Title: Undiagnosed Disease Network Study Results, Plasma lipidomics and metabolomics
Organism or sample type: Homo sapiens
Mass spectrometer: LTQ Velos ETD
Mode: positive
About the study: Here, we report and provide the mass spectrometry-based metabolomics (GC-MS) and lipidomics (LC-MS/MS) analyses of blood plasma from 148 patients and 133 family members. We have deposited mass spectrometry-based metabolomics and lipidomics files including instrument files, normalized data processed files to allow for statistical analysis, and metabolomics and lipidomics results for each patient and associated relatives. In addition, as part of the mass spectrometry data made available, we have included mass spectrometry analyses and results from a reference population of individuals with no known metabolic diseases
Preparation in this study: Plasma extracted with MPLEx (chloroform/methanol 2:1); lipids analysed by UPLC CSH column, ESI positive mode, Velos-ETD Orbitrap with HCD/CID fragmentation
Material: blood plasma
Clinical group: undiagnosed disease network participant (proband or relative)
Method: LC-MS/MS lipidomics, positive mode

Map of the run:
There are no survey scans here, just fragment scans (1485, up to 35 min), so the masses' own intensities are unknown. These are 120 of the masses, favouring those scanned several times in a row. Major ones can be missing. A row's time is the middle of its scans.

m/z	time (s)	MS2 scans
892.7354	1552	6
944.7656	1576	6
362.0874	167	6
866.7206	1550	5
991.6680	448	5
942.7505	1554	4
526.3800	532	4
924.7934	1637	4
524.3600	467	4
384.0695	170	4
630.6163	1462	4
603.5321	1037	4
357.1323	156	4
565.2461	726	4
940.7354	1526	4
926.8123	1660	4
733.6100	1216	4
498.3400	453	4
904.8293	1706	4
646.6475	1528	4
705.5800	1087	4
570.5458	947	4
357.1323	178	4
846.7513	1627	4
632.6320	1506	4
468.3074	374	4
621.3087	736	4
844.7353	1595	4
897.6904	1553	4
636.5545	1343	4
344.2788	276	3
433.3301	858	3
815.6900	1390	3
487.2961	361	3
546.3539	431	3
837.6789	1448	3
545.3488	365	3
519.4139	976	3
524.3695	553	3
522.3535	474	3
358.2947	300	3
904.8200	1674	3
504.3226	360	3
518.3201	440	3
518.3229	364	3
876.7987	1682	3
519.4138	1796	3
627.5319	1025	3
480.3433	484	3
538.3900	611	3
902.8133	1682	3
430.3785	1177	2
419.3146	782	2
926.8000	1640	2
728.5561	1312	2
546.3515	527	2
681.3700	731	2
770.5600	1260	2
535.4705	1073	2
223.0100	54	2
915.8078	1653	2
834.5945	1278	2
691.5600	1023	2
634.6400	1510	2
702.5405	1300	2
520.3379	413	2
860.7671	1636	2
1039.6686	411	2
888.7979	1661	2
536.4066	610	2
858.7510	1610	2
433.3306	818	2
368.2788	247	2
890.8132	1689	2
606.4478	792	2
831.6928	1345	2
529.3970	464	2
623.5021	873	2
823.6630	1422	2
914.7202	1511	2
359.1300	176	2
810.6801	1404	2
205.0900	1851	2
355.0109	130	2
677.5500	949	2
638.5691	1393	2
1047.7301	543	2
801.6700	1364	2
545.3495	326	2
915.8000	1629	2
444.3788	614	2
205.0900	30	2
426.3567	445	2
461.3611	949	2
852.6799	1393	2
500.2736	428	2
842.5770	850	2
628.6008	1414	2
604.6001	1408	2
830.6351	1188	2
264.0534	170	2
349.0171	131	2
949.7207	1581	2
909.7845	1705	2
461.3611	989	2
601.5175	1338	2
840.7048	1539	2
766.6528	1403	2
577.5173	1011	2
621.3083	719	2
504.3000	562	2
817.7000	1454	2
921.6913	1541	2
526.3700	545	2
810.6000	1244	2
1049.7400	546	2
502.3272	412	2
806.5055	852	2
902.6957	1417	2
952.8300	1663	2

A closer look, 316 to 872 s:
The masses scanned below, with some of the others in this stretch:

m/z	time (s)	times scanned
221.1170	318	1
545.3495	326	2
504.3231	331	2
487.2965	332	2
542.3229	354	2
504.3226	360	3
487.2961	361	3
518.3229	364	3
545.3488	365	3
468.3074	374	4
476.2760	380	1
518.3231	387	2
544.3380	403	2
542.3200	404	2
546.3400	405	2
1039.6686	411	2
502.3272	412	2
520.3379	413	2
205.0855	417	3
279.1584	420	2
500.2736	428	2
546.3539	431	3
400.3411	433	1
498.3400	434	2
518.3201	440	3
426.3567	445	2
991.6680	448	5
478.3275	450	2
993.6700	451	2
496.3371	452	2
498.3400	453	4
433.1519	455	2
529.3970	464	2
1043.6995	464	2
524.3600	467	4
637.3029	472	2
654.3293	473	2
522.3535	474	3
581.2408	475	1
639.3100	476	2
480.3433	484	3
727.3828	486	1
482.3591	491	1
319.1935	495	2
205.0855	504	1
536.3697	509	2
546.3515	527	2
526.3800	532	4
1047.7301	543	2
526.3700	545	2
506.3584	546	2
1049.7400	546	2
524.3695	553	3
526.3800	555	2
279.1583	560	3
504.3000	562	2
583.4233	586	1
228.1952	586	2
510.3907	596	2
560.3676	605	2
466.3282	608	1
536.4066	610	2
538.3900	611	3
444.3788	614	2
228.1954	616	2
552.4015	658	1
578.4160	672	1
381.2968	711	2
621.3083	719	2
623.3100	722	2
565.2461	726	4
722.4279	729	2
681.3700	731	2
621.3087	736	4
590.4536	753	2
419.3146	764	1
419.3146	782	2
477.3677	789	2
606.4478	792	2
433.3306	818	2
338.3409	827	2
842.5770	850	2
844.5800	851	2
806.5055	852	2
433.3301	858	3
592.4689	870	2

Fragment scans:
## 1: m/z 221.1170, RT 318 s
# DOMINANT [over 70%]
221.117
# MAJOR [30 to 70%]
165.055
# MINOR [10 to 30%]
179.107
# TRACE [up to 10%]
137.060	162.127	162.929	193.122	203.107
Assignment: Ion formula C13H17O3+; adduct and structure open. Confidence 1.00.
Fragment ions:
- m/z 165.055 C9H9O3+
- m/z 179.107 C11H15O2+
- m/z 193.122 C12H17O2+
- m/z 203.107 C13H15O2+
- m/z 221.117 C13H17O3+ precursor

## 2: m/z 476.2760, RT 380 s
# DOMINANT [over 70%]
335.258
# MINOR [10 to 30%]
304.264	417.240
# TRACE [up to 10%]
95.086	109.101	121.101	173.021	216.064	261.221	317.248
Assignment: Lipid: LPE 18:3 (C23H42NO7P, [M+H]+).
Fragment ions:
- m/z 261.221 C18H29O+
- m/z 304.264 C20H34NO+
- m/z 335.258 C21H35O3+
- m/z 417.240 C21H38O6P+

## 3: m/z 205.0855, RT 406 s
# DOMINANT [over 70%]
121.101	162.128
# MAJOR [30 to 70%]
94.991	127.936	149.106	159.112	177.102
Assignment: Best ion formula, uncertain: C12H13O3+. A better scan would help confirm this.

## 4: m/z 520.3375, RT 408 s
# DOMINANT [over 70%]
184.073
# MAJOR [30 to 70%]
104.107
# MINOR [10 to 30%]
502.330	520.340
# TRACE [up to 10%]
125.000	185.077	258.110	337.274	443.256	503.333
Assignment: Lipid: LPC 18:2 (C26H50NO7P, [M+H]+). Double-bond position and branching are not determined.
Fragment ions:
- m/z 104.107 C5H14NO+
- m/z 184.073 C5H15NO4P+
- m/z 502.330 C26H49NO6P+
- m/z 520.340 C26H51NO7P+ precursor

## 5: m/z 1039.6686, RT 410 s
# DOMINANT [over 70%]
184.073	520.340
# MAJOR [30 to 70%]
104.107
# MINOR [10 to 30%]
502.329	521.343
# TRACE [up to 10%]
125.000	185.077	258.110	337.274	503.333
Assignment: Comes out with scan 4, and together they fit one molecule, C26H50NO7P, as [M+H]+ there and [2M+H]+ here. That would make the ion C52H101N2O14P2+.
Fragment ions:
- m/z 104.107 C5H14NO+
- m/z 184.073 C5H15NO4P+

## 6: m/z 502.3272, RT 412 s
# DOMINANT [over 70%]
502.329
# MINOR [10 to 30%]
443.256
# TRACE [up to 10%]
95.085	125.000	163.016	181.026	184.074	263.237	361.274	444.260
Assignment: Best ion formula, uncertain: C26H49NO6P+. Confidence 0.88.
Fragment ions:
- m/z 125.000 C2H6O4P+
- m/z 163.016 C5H8O4P+
- m/z 181.026 C5H10O5P+
- m/z 184.074 C5H15NO4P+
- m/z 361.274 C23H37O3+
- m/z 443.256 C23H40O6P+
- m/z 502.329 C26H49NO6P+ precursor

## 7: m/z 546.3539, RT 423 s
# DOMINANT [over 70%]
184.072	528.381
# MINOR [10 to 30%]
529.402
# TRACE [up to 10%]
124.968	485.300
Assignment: Best ion formula, uncertain: C28H53NO7P+. Confidence 0.64.

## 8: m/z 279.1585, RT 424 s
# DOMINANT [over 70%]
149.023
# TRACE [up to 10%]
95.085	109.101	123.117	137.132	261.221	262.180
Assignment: Tentatively Dibutyl phthalate, CCCCOC(=O)c1ccccc1C(=O)OCCCC or a related isomer (C16H22O4, [M+H]+). Confidence 0.52.
Fragment ions:
- m/z 149.023 C8H5O3+

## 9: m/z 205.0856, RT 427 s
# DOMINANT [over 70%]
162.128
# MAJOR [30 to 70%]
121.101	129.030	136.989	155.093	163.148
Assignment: Best ion formula, uncertain: C12H13O3+. A better scan would help confirm this.

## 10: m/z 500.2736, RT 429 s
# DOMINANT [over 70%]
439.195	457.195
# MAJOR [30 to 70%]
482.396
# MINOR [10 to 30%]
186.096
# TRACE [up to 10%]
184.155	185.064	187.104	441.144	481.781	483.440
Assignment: Ion formula C23H44NNaO7P+; adduct and structure open. A better scan would help confirm this. Much of the strong signal is not assigned to this ion.

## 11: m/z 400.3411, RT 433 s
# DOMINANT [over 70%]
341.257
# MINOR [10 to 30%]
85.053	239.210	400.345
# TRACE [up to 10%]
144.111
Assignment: Best ion formula, uncertain: C23H46NO4+.

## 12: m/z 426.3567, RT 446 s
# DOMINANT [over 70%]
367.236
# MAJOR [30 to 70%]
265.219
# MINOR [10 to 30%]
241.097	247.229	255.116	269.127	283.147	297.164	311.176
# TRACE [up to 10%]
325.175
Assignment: Best ion formula, uncertain: C25H48NO4+. A better scan would help confirm this. Much of the strong signal is not assigned to this ion.

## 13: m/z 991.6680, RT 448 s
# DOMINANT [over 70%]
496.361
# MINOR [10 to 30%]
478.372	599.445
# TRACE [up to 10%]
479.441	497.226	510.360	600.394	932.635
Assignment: Ion formula C48H101N2O14P2+; adduct and structure open. A better scan would help confirm this. Confidence 0.96.
Fragment ions:
- m/z 599.445 C29H63N2O10+

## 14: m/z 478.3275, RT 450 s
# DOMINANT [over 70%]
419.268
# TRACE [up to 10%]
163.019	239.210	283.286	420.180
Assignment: Ion formula C24H49NO6P+; adduct and structure open. A better scan would help confirm this.

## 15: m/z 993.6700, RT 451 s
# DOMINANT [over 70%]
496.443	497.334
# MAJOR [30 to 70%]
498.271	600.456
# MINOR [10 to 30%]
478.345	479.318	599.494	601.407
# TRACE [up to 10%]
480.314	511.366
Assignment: Best ion formula, uncertain: C48H101N2O14P2+. The selected precursor is its M+2 isotope peak. Confidence 0.57.

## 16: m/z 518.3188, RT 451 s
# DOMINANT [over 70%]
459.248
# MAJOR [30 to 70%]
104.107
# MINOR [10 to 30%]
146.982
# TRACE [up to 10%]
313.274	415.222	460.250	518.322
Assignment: Likely the lipid LPC 16:0 (C24H50NO7P, [M+Na]+). Confidence 0.73.
Fragment ions:
- m/z 104.107 C5H14NO+
- m/z 146.982 C2H5NaO4P+
- m/z 313.274 C19H37O3+
- m/z 459.248 C21H41NaO7P+
- m/z 518.322 C24H50NNaO7P+ precursor

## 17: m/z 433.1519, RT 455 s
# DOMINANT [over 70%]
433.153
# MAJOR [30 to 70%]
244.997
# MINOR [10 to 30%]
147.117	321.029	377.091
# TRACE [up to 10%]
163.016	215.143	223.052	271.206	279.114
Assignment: Mass differences fit C4H8 to 377.091. Fragments with one fitting formula: 147.117 C11H15+. Formula candidates: C19H31O7P2+, score 0.26. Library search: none.

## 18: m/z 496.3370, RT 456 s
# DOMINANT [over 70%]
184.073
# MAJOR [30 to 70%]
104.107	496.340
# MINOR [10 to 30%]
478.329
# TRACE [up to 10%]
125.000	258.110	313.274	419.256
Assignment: [M+H]+ of LPC 16:0, C24H50NO7P (rule-based lipid annotation).
Fragment ions:
- m/z 104.107 C5H14NO+
- m/z 184.073 C5H15NO4P+
- m/z 478.329 C24H49NO6P+
- m/z 496.340 C24H51NO7P+ precursor

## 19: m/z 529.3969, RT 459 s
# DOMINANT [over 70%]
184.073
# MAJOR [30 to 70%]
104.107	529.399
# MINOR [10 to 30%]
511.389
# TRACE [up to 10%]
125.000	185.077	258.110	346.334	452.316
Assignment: Mass differences fit H2O to 511.389. Fragments with one fitting formula: 104.107 C5H14NO+. Formula candidates: C25H58N2O7P+, score 0.41. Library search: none.

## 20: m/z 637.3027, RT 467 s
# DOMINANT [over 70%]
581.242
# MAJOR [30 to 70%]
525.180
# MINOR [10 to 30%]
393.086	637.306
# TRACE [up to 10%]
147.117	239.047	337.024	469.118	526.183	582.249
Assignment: Best ion formula, uncertain: C33H51O8P2+. Another ion of the same compound would help confirm this. Confidence 0.59.
Fragment ions:
- m/z 337.024 C11H15O8P2+
- m/z 393.086 C15H23O8P2+
- m/z 469.118 C21H27O8P2+
- m/z 525.180 C25H35O8P2+
- m/z 581.242 C29H43O8P2+
- m/z 637.306 C33H51O8P2+ precursor

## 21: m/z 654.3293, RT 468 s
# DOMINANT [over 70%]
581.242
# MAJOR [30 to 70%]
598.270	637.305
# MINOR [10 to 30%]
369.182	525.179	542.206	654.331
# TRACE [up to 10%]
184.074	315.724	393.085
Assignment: Best ion formula, uncertain: C33H54NO8P2+. Confidence 0.58.
Fragment ions:
- m/z 184.074 C5H15NO4P+
- m/z 369.182 C19H30O5P+
- m/z 393.085 C15H23O8P2+
- m/z 525.179 C25H35O8P2+
- m/z 542.206 C25H38NO8P2+
- m/z 581.242 C29H43O8P2+
- m/z 598.270 C29H46NO8P2+
- m/z 637.305 C33H51O8P2+
- m/z 654.331 C33H54NO8P2+ precursor

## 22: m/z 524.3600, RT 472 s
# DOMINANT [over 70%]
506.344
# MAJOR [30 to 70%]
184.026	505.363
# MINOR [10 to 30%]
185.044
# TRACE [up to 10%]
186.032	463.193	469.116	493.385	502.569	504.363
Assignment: Ion formula C26H53NO7P+; adduct and structure open. The selected precursor is its M+2 isotope peak.

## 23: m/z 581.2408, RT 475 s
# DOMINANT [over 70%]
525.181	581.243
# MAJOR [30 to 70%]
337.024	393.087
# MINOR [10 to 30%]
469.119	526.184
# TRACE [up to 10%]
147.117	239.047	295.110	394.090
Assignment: Mass differences fit C4H8 to 525.181. Fragments with one fitting formula: 147.117 C11H15+. No formula scored well. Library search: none.

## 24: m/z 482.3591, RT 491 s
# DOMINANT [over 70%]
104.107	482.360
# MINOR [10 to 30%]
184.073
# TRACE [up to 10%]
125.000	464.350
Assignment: Likely the lipid LPC O-16:0 (C24H52NO6P, [M+H]+). Confidence 0.84.
Fragment ions:
- m/z 104.107 C5H14NO+
- m/z 125.000 C2H6O4P+
- m/z 184.073 C5H15NO4P+
- m/z 482.360 C24H53NO6P+ precursor

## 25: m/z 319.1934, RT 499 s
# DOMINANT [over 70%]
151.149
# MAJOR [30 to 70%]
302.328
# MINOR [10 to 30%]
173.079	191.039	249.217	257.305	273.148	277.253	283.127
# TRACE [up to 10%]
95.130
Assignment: Best ion formula, uncertain: C15H28NO6+. The selected precursor is its M+1 isotope peak.

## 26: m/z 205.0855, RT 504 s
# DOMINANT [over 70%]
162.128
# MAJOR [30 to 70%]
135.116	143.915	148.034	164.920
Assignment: Best ion formula, uncertain: C12H13O3+. A better scan would help confirm this.

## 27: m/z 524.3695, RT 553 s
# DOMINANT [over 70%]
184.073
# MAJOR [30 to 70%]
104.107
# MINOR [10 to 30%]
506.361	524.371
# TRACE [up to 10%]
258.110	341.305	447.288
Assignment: Fragments are those of a lysophosphatidylcholine. Mass fits LPC 18:0, C26H54NO7P, as [M+H]+.
Fragment ions:
- m/z 104.107 C5H14NO+
- m/z 184.073 C5H15NO4P+
- m/z 506.361 C26H53NO6P+
- m/z 524.371 C26H55NO7P+ precursor

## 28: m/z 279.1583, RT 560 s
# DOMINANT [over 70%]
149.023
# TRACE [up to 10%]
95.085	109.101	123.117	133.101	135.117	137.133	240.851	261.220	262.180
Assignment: [M+H]+, C16H22O4, CCCCOC(=O)c1ccccc1C(=O)OCCCC, Dibutyl phthalate [level 2] Isomers are not excluded.
Fragment ions:
- m/z 95.085 C7H11+
- m/z 109.101 C8H13+
- m/z 123.117 C9H15+
- m/z 133.101 C10H13+
- m/z 135.117 C10H15+
- m/z 137.133 C10H17+
- m/z 149.023 C8H5O3+

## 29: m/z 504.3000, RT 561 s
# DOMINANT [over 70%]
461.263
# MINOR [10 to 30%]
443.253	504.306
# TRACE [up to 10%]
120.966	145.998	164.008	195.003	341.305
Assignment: [M+Na]+ of LPE 18:0, C23H48NO7P. Confidence 0.96.
Fragment ions:
- m/z 341.305 C21H41O3+
- m/z 443.253 C21H41NaO6P+
- m/z 461.263 C21H43NaO7P+
- m/z 504.306 C23H48NNaO7P+ precursor

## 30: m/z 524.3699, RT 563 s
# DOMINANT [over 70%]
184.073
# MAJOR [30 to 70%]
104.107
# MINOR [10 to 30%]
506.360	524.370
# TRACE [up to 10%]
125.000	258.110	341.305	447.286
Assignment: Fragments are those of a lysophosphatidylcholine. Mass fits LPC 18:0, C26H54NO7P, as [M+H]+.
Fragment ions:
- m/z 104.107 C5H14NO+
- m/z 184.073 C5H15NO4P+
- m/z 506.360 C26H53NO6P+
- m/z 524.370 C26H55NO7P+ precursor

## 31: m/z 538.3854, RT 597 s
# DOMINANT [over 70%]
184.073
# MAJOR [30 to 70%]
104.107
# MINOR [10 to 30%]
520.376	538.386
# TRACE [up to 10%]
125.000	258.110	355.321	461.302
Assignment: lysophosphatidylcholine; LPC 19:0; C27H56NO7P; [M+H]+. Branching and the place of the chain on the backbone are not determined.
Fragment ions:
- m/z 104.107 C5H14NO+
- m/z 184.073 C5H15NO4P+
- m/z 520.376 C27H55NO6P+
- m/z 538.386 C27H57NO7P+ precursor

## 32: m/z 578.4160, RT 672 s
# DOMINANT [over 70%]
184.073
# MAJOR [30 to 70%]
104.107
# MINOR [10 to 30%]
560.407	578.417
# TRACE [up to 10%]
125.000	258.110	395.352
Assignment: LPC 22:1, C30H60NO7P, [M+H]+; lysophosphatidylcholine by its class-specific fragments.
Fragment ions:
- m/z 104.107 C5H14NO+
- m/z 184.073 C5H15NO4P+
- m/z 560.407 C30H59NO6P+
- m/z 578.417 C30H61NO7P+ precursor

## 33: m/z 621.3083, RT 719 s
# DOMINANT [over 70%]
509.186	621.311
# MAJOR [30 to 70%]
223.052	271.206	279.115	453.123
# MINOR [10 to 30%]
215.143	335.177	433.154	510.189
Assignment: C33H51O7P2+; most likely C33H50O7P2 as [M+H]+. No structure assigned. Confidence 0.96.
Fragment ions:
- m/z 215.143 C15H19O+
- m/z 223.052 C11H12O3P+
- m/z 271.206 C19H27O+
- m/z 279.115 C15H20O3P+
- m/z 433.154 C19H31O7P2+
- m/z 453.123 C21H27O7P2+
- m/z 509.186 C25H35O7P2+
- m/z 621.311 C33H51O7P2+ precursor

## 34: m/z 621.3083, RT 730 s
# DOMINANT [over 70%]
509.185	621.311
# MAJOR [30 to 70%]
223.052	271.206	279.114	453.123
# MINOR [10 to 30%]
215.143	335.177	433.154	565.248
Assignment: C33H51O7P2+; most likely C33H50O7P2 as [M+H]+. No structure assigned. Confidence 0.96.
Fragment ions:
- m/z 215.143 C15H19O+
- m/z 223.052 C11H12O3P+
- m/z 271.206 C19H27O+
- m/z 279.114 C15H20O3P+
- m/z 335.177 C19H28O3P+
- m/z 433.154 C19H31O7P2+
- m/z 453.123 C21H27O7P2+
- m/z 509.185 C25H35O7P2+
- m/z 565.248 C29H43O7P2+
- m/z 621.311 C33H51O7P2+ precursor

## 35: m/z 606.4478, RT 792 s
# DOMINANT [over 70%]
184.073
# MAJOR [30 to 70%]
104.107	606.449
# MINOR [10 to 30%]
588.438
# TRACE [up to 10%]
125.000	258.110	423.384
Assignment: lysophosphatidylcholine; LPC 24:1; C32H64NO7P; [M+H]+.
Fragment ions:
- m/z 104.107 C5H14NO+
- m/z 184.073 C5H15NO4P+
- m/z 588.438 C32H63NO6P+
- m/z 606.449 C32H65NO7P+ precursor

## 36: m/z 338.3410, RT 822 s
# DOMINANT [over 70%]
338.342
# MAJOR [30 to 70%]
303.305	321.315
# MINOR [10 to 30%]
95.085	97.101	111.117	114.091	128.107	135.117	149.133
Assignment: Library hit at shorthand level: FA 22:1 amide | C22H43NO | [M+H]+. Double-bond position and branching are not determined.
Fragment ions:
- m/z 97.101 C7H13+
- m/z 111.117 C8H15+
- m/z 114.091 C6H12NO+
- m/z 128.107 C7H14NO+
- m/z 135.117 C10H15+
- m/z 149.133 C11H17+
- m/z 303.305 C22H39+
- m/z 321.315 C22H41O+
- m/z 338.342 C22H44NO+ precursor

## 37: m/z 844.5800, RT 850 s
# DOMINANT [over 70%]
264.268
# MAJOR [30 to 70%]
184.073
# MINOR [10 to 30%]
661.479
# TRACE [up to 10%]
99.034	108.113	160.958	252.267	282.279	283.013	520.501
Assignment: Formula only (level 4): ion C49H83NO8P+; adduct uncertain.
Fragment ions:
- m/z 184.073 C5H15NO4P+
- m/z 252.267 C17H34N+
- m/z 264.268 C18H34N+
- m/z 282.279 C18H36NO+

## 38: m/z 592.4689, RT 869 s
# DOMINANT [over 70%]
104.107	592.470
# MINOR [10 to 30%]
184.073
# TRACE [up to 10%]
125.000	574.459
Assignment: [M+H]+ of LPC O-24:1, C32H66NO6P. Confidence 0.94.
Fragment ions:
- m/z 104.107 C5H14NO+
- m/z 125.000 C2H6O4P+
- m/z 184.073 C5H15NO4P+
- m/z 592.470 C32H67NO6P+ precursor

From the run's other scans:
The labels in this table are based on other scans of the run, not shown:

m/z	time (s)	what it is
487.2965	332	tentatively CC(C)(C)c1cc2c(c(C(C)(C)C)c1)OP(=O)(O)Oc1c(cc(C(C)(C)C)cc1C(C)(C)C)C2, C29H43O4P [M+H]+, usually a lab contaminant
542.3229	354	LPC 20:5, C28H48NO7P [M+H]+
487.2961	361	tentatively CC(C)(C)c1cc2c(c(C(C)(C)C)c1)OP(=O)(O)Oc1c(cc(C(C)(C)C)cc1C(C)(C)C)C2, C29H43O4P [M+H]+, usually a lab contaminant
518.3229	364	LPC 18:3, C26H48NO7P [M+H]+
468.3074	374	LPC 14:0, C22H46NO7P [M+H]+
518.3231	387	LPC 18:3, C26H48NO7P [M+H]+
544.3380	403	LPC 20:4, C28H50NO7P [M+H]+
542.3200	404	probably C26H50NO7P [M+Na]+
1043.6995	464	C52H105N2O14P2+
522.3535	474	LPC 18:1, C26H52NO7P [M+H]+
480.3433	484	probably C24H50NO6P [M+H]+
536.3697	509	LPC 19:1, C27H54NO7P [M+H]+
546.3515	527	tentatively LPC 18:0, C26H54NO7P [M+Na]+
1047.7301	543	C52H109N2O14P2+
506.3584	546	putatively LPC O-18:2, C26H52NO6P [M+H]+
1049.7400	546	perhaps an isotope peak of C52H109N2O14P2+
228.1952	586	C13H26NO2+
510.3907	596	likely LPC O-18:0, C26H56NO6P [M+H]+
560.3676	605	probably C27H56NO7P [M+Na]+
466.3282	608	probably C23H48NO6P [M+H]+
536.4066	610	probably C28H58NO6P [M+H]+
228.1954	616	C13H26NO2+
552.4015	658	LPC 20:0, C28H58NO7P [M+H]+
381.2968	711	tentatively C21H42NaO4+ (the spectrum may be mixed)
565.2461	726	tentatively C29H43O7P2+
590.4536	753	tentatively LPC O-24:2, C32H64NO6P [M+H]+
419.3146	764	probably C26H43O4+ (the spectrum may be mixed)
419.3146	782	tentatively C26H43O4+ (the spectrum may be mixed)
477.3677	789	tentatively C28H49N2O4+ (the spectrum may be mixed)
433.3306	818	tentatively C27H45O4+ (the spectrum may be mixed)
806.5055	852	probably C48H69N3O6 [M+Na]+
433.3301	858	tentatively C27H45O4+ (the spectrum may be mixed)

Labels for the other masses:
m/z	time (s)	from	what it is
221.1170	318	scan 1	C13H17O3+
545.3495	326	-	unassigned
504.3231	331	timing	probably [M+NH4]+ of the molecule that gives 487.2965 (C29H43O4P), usually a lab contaminant
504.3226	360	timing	probably [M+NH4]+ of the molecule that gives 487.2961 (C29H43O4P), usually a lab contaminant
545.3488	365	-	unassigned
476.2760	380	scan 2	LPE 18:3, C23H42NO7P [M+H]+
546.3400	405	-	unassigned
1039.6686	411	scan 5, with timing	probably [2M+H]+ of the molecule that gives 520.3379 (LPC 18:2)
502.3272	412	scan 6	tentatively C26H49NO6P+
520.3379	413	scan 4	LPC 18:2, C26H50NO7P [M+H]+
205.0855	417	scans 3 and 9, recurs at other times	tentatively C12H13O3+ (perhaps background, or a peak's tail)
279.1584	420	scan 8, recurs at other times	tentatively Dibutyl phthalate or an isomer, C16H22O4 [M+H]+, usually a lab contaminant (perhaps background, or a peak's tail)
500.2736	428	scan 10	probably C23H44NNaO7P+ (the spectrum may be mixed)
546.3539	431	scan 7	tentatively C28H53NO7P+
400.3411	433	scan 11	tentatively C23H46NO4+
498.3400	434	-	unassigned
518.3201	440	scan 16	likely LPC 16:0, C24H50NO7P [M+Na]+
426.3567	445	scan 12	tentatively C25H48NO4+ (the spectrum may be mixed)
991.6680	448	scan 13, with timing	probably [2M+H]+ of the molecule that gives 496.3371 (LPC 16:0)
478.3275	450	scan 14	probably C24H49NO6P+
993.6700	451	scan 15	perhaps an isotope peak of C48H101N2O14P2+
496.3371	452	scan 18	LPC 16:0, C24H50NO7P [M+H]+
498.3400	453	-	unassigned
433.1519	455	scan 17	unassigned
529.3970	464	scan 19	unassigned
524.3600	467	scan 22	perhaps an isotope peak of C26H53NO7P+
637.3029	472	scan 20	tentatively C33H51O8P2+
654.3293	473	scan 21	tentatively C33H54NO8P2+
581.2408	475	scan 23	unassigned
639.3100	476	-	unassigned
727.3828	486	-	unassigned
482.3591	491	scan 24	likely LPC O-16:0, C24H52NO6P [M+H]+
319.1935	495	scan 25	perhaps an isotope peak of C15H28NO6+
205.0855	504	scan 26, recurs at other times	tentatively C12H13O3+ (perhaps background, or a peak's tail)
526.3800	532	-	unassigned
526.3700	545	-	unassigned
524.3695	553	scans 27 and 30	LPC 18:0, C26H54NO7P [M+H]+
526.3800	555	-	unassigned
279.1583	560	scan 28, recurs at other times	putatively Dibutyl phthalate or an isomer, C16H22O4 [M+H]+, usually a lab contaminant (perhaps background, or a peak's tail)
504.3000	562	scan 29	LPE 18:0, C23H48NO7P [M+Na]+
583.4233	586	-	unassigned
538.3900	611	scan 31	LPC 19:0, C27H56NO7P [M+H]+
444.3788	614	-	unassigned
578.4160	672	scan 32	LPC 22:1, C30H60NO7P [M+H]+
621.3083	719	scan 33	probably C33H50O7P2 [M+H]+
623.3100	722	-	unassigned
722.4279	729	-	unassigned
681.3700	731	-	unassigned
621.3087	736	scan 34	probably C33H50O7P2 [M+H]+
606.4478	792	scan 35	LPC 24:1, C32H64NO7P [M+H]+
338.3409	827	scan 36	putatively FA 22:1 amide, C22H43NO [M+H]+, usually a lab contaminant
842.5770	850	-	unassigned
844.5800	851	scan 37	C49H83NO8P+
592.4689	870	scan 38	LPC O-24:1, C32H66NO6P [M+H]+

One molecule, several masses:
- At 332 s, 2 masses probably come from one molecule, tentatively CC(C)(C)c1cc2c(c(C(C)(C)C)c1)OP(=O)(O)Oc1c(cc(C(C)(C)C)cc1C(C)(C)C)C2 (C29H43O4P), usually a lab contaminant: 487.2965 [M+H]+ and 504.3231 [M+NH4]+.
- At 361 s, 2 masses probably come from one molecule, tentatively CC(C)(C)c1cc2c(c(C(C)(C)C)c1)OP(=O)(O)Oc1c(cc(C(C)(C)C)cc1C(C)(C)C)C2 (C29H43O4P), usually a lab contaminant: 487.2961 [M+H]+ and 504.3226 [M+NH4]+.
- At 413 s, 2 masses probably come from one molecule, LPC 18:2 (C26H50NO7P): 520.3379 [M+H]+ and 1039.6686 [2M+H]+.
- At 452 s, 2 masses probably come from one molecule, LPC 16:0 (C24H50NO7P): 496.3371 [M+H]+ and 991.6680 [2M+H]+.